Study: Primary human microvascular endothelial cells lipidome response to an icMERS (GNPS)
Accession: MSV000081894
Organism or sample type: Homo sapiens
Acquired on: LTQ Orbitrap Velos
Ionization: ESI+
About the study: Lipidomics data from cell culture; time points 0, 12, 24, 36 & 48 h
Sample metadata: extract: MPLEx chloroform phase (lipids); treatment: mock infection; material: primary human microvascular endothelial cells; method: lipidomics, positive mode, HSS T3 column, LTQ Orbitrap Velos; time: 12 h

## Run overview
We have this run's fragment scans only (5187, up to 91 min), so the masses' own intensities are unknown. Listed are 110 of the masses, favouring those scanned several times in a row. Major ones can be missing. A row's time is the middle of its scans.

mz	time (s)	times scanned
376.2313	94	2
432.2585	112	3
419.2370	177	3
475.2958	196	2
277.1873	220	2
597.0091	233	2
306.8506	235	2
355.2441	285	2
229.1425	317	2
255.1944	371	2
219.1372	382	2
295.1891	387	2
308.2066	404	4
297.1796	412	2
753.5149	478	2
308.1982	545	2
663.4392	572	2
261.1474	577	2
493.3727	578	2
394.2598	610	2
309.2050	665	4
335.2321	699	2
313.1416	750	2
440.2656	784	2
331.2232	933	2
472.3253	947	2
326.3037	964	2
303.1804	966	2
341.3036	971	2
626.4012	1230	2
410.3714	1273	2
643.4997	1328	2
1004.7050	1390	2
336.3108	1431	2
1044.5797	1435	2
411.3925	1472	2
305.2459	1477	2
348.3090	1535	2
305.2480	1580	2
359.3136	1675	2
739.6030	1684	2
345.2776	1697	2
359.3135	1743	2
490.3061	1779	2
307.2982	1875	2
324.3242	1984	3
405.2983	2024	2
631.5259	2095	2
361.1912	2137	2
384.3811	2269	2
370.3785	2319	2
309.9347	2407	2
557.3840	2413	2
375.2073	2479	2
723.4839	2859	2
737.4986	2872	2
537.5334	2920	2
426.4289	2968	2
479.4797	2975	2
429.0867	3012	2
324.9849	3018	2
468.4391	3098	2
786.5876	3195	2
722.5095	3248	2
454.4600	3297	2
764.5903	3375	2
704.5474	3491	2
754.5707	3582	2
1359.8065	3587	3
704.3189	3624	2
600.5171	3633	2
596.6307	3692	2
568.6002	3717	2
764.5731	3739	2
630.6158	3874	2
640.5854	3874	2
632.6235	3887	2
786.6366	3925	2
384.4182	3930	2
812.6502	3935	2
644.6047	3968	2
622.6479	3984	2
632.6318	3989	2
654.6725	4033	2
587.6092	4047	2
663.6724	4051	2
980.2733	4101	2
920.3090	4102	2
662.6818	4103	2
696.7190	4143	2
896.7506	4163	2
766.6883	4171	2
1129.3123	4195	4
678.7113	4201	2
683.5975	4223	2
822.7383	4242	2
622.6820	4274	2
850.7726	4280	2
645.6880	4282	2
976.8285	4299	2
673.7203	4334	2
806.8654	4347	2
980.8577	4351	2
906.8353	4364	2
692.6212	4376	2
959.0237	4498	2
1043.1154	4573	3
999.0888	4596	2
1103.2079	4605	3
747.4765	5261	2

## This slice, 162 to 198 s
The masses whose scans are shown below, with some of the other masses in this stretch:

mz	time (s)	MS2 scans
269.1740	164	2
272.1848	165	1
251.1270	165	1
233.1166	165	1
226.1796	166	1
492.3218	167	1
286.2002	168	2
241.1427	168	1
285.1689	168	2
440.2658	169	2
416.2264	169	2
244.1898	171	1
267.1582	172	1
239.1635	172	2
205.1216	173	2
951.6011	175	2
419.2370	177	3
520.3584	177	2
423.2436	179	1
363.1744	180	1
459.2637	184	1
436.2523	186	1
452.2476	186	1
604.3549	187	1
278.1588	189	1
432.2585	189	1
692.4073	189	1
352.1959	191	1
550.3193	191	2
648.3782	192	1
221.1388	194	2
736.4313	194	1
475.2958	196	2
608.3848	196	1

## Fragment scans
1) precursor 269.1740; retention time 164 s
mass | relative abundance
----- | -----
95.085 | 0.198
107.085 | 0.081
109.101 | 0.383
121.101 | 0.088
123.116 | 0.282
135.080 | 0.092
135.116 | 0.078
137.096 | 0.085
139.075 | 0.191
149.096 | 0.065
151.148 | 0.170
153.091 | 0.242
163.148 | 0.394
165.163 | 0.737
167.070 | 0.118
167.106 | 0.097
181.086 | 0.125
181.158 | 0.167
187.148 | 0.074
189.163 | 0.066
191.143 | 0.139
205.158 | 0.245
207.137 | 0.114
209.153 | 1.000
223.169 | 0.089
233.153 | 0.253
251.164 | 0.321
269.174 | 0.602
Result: The ion is C15H25O4+.

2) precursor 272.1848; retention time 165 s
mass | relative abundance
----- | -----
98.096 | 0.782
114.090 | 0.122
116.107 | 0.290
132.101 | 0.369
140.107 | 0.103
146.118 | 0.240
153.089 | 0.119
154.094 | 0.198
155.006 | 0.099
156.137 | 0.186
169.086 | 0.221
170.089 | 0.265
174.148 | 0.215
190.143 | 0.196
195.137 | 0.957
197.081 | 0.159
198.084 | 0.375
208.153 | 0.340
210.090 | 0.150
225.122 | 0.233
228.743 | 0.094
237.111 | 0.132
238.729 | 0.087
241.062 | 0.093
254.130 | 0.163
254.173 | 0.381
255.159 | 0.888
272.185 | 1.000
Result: The ion is C14H26NO4+.

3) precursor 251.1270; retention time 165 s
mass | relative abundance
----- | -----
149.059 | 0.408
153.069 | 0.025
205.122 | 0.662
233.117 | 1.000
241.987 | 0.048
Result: Ion C14H19O4+, likely [M+H]+ of C14H18O4; structure open. Likely class: Organooxygen compounds.
Candidates for C14H18O4 [M+H]+, with the chance of each: 5-(4-ethoxyphenyl)-3-methyl-5-oxopentanoic acid, CCOc1ccc(C(=O)CC(C)CC(=O)O)cc1 0.22; 6-(4-ethoxyphenyl)-6-oxohexanoic acid, CCOc1ccc(C(=O)CCCCC(=O)O)cc1 0.17; something else 0.61

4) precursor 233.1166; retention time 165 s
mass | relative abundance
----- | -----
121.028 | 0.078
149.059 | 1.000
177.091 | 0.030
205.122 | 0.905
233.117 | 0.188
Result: Appears at about the same time as scan 3, and the two masses fit one molecule, C14H18O4, as [M+H]+ there and [M+H-H2O]+ here. Tentatively 5-(4-ethoxyphenyl)-3-methyl-5-oxopentanoic acid, CCOc1ccc(C(=O)CC(C)CC(=O)O)cc1 or a related isomer (C14H18O4, [M+H-H2O]+). Likely class: Organooxygen compounds.
Candidates for C14H18O4 [M+H-H2O]+, with the chance of each: 5-(4-ethoxyphenyl)-3-methyl-5-oxopentanoic acid, CCOc1ccc(C(=O)CC(C)CC(=O)O)cc1 0.30; something else 0.70

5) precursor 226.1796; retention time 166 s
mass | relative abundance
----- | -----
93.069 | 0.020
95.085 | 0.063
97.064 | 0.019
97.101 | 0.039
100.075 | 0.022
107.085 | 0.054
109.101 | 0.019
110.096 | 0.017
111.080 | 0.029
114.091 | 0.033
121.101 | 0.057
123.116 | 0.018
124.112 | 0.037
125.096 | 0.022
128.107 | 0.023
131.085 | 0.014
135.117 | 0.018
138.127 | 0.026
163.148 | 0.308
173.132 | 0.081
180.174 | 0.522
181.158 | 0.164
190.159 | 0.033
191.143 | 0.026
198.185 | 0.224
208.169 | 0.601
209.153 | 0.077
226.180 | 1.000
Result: The ion is C13H24NO2+.

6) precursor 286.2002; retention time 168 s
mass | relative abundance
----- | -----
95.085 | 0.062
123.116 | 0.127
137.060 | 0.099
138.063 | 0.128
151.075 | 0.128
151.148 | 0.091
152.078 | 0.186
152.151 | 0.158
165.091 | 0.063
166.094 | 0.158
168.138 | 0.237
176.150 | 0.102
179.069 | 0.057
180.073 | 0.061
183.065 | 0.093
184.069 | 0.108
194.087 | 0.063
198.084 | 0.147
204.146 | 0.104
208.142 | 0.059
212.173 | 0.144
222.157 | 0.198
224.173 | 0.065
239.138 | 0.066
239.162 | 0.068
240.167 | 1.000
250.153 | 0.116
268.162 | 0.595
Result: The ion is C15H28NO4+. A better scan would help confirm this. Much of the strong signal is not assigned to this ion.

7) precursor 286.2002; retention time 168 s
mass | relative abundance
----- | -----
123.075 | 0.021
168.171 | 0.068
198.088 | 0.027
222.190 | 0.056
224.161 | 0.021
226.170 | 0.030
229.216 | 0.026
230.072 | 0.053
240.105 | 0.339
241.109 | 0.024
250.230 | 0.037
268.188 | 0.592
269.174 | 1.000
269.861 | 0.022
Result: The ion is C15H28NO4+.

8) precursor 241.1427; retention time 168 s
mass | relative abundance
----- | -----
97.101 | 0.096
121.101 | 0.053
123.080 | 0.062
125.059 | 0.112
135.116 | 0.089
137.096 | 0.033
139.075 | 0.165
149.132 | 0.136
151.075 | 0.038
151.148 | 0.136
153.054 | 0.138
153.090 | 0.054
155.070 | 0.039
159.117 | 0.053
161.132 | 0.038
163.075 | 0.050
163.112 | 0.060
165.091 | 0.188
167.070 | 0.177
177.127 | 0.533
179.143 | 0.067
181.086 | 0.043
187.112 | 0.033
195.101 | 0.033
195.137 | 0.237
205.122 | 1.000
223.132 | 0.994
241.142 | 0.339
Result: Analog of Loliolide (CC1(C)CC(O)CC2(C)OC(=O)C=C12); mass difference +44.0262, +C2H4O. So [M+H]+ of C13H20O4. Treat the relationship as a lead only.

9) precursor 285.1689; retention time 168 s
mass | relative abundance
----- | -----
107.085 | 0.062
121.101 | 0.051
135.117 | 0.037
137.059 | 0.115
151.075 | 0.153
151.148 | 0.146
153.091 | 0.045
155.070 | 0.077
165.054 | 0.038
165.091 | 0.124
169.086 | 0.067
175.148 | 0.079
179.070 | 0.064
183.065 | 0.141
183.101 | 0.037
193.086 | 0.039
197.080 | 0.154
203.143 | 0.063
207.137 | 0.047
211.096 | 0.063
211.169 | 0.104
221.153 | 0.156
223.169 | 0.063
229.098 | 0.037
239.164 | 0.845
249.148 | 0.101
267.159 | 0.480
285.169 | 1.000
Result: Ion C15H25O5+, likely [M+H]+ of C15H24O5; structure open.

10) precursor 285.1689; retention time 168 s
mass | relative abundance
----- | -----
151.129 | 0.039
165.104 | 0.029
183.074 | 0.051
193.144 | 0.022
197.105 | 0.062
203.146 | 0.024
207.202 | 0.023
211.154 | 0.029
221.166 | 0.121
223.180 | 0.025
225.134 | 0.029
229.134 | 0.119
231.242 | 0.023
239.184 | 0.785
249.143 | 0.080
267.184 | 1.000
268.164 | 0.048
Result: The ion is C15H25O5+. A better scan would help confirm this. Much of the strong signal is not assigned to this ion.

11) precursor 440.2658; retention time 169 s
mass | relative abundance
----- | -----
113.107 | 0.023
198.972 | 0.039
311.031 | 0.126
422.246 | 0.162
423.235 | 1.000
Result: The ion is C20H42NO7S+. A better scan would help confirm this.

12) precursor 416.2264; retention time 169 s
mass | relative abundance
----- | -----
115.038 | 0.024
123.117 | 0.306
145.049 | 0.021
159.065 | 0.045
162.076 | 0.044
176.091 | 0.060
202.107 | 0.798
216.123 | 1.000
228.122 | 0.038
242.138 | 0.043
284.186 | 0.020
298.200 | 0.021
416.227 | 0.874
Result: Tentative composition C20H34NO8+.

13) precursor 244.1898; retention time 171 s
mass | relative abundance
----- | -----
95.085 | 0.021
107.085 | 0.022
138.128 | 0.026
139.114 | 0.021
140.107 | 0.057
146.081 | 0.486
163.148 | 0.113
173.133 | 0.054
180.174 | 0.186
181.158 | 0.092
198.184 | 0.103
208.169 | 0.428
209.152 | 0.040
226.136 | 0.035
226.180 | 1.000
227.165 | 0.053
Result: Ion C13H26NO3+, likely [M+H]+ of C13H25NO3; structure open.

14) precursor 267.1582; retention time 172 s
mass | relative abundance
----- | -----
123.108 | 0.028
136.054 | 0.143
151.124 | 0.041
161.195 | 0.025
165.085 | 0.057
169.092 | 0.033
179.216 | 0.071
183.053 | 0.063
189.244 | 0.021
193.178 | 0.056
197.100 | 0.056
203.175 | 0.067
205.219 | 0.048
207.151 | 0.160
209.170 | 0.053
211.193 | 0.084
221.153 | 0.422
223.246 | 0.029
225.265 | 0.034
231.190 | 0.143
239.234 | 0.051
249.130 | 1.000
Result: Tentative composition C15H23O4+. Much of the strong signal is not assigned to this ion.

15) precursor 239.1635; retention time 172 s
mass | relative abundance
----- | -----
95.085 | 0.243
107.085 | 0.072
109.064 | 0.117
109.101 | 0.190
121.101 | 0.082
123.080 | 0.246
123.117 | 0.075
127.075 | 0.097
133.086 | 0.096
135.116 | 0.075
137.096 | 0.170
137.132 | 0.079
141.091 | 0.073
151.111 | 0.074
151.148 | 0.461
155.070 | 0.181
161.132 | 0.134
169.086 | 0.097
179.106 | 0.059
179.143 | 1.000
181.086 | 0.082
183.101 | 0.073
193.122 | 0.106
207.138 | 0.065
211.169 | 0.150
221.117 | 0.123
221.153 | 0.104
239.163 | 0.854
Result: The ion is C14H23O3+.

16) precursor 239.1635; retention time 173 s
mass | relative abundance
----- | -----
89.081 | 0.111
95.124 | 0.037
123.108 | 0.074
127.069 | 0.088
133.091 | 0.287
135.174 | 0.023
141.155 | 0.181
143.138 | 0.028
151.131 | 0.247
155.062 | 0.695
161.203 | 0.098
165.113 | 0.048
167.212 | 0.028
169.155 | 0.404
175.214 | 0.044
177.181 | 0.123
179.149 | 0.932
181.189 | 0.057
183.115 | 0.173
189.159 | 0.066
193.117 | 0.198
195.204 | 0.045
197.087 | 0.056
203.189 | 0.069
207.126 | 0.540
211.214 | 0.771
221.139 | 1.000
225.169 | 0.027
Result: The ion is C14H23O3+. A better scan would help confirm this. Much of the strong signal is not assigned to this ion.

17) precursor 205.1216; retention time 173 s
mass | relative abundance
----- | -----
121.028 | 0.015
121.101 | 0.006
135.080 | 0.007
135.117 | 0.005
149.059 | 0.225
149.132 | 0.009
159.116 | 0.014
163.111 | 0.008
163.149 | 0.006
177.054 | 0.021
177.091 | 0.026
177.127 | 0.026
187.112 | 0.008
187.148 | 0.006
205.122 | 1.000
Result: Elutes with scan 8, and the two masses fit one molecule, C13H20O4, as [M+H]+ there and [M+H-2H2O]+ here. So this ion is probably C13H17O2+.

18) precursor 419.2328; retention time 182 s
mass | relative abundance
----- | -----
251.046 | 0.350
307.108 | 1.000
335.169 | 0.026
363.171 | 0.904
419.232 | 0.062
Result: Tentatively CC(C)(C)c1ccc(OP(=O)(O)Oc2ccccc2C(C)(C)C)c(C(C)(C)C)c1 or a related isomer (C24H35O4P, [M+H]+). Likely class: Organic phosphoric acids and derivatives.
Candidates for C24H35O4P [M+H]+, with the chance of each: CC(C)(C)c1ccc(OP(=O)(O)Oc2ccccc2C(C)(C)C)c(C(C)(C)C)c1 0.20; CC(C)(C)c1ccc(OP(=O)(O)Oc2ccc(C(C)(C)C)cc2C(C)(C)C)cc1 (in silico) 0.05; something else 0.75

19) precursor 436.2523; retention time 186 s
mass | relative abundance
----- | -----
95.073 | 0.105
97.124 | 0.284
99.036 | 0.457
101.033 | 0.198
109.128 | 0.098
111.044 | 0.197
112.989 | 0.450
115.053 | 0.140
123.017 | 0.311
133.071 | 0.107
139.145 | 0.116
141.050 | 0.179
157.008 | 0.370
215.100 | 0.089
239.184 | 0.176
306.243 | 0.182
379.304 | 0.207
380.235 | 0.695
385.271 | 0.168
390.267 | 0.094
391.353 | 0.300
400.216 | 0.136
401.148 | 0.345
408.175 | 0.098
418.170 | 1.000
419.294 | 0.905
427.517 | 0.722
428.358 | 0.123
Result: Tentative composition C20H38NO9+. A better scan would help confirm this. Much of the strong signal is not assigned to this ion.

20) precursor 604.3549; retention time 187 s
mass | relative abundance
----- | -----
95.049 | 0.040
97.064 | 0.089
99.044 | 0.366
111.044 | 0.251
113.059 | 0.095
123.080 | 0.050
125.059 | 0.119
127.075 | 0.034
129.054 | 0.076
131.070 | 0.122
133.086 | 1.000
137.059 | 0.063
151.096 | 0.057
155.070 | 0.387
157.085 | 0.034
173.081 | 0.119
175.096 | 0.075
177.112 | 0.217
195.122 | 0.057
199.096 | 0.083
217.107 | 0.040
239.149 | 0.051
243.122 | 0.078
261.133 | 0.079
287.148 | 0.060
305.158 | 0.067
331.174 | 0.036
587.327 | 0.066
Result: Ion C26H54NO14+, likely [M+NH4]+ of C26H50O14; structure open.

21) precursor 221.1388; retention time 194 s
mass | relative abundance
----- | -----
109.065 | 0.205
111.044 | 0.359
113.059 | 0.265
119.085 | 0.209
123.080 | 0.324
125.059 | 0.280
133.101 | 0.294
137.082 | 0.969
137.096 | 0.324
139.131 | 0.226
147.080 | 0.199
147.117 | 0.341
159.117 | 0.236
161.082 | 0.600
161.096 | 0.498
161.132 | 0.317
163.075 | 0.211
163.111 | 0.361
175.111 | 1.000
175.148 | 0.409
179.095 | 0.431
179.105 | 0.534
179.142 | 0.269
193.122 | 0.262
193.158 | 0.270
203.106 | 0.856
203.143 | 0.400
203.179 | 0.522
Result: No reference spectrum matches. No confident formula. Low-mass fragments fit 163.111 C11H15O+, 161.132 C12H17+, 159.117 C12H15+.

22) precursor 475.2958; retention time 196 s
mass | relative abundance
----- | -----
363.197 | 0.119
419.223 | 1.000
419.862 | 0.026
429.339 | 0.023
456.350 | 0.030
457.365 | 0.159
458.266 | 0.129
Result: The ion is C28H44O4P+. A better scan would help confirm this. Much of the strong signal is not assigned to this ion.

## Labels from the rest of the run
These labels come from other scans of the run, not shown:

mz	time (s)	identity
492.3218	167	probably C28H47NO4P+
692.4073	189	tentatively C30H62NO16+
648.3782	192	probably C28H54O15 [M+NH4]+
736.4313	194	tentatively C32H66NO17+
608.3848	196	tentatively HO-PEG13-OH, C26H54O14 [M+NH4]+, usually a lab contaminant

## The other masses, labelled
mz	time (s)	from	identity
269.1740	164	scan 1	C15H25O4+
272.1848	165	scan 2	C14H26NO4+
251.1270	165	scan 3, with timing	probably [M+H]+ of the molecule that gives 233.1166 (C14H18O4)
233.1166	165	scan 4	tentatively 5-(4-ethoxyphenyl)-3-methyl-5-oxopentanoic acid or an isomer, C14H18O4 [M+H-H2O]+
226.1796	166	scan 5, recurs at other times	C13H24NO2+ (perhaps background, or a peak's tail)
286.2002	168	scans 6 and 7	probably C15H28NO4+ (the spectrum may be mixed)
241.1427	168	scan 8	probably C13H20O4 [M+H]+
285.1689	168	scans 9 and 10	probably C15H24O5 [M+H]+
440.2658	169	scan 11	probably C20H42NO7S+
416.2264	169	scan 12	tentatively C20H34NO8+
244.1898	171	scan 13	probably C13H25NO3 [M+H]+
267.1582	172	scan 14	tentatively C15H23O4+ (the spectrum may be mixed)
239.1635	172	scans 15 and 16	C14H23O3+
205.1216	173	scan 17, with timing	probably [M+H-2H2O]+ of the molecule that gives 241.1427 (C13H20O4)
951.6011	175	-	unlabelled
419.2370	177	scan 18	tentatively CC(C)(C)c1ccc(OP(=O)(O)Oc2ccccc2C(C)(C)C)c(C(C)(C)C)c1 or an isomer, C24H35O4P [M+H]+, usually a lab contaminant
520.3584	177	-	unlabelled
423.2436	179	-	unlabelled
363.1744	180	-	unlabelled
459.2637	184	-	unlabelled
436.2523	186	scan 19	tentatively C20H38NO9+ (the spectrum may be mixed)
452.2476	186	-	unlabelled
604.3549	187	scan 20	probably C26H50O14 [M+NH4]+
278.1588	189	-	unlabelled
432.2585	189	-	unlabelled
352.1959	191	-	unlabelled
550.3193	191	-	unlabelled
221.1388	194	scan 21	unlabelled
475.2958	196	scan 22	probably C28H44O4P+ (the spectrum may be mixed)

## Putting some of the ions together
- At 165 s, 2 masses probably come from one molecule, tentatively 5-(4-ethoxyphenyl)-3-methyl-5-oxopentanoic acid or an isomer (C14H18O4): 233.1166 [M+H-H2O]+ and 251.1270 [M+H]+.
- At 168 s, 2 masses probably come from one molecule, C13H20O4: 241.1427 [M+H]+ and 205.1216 [M+H-2H2O]+.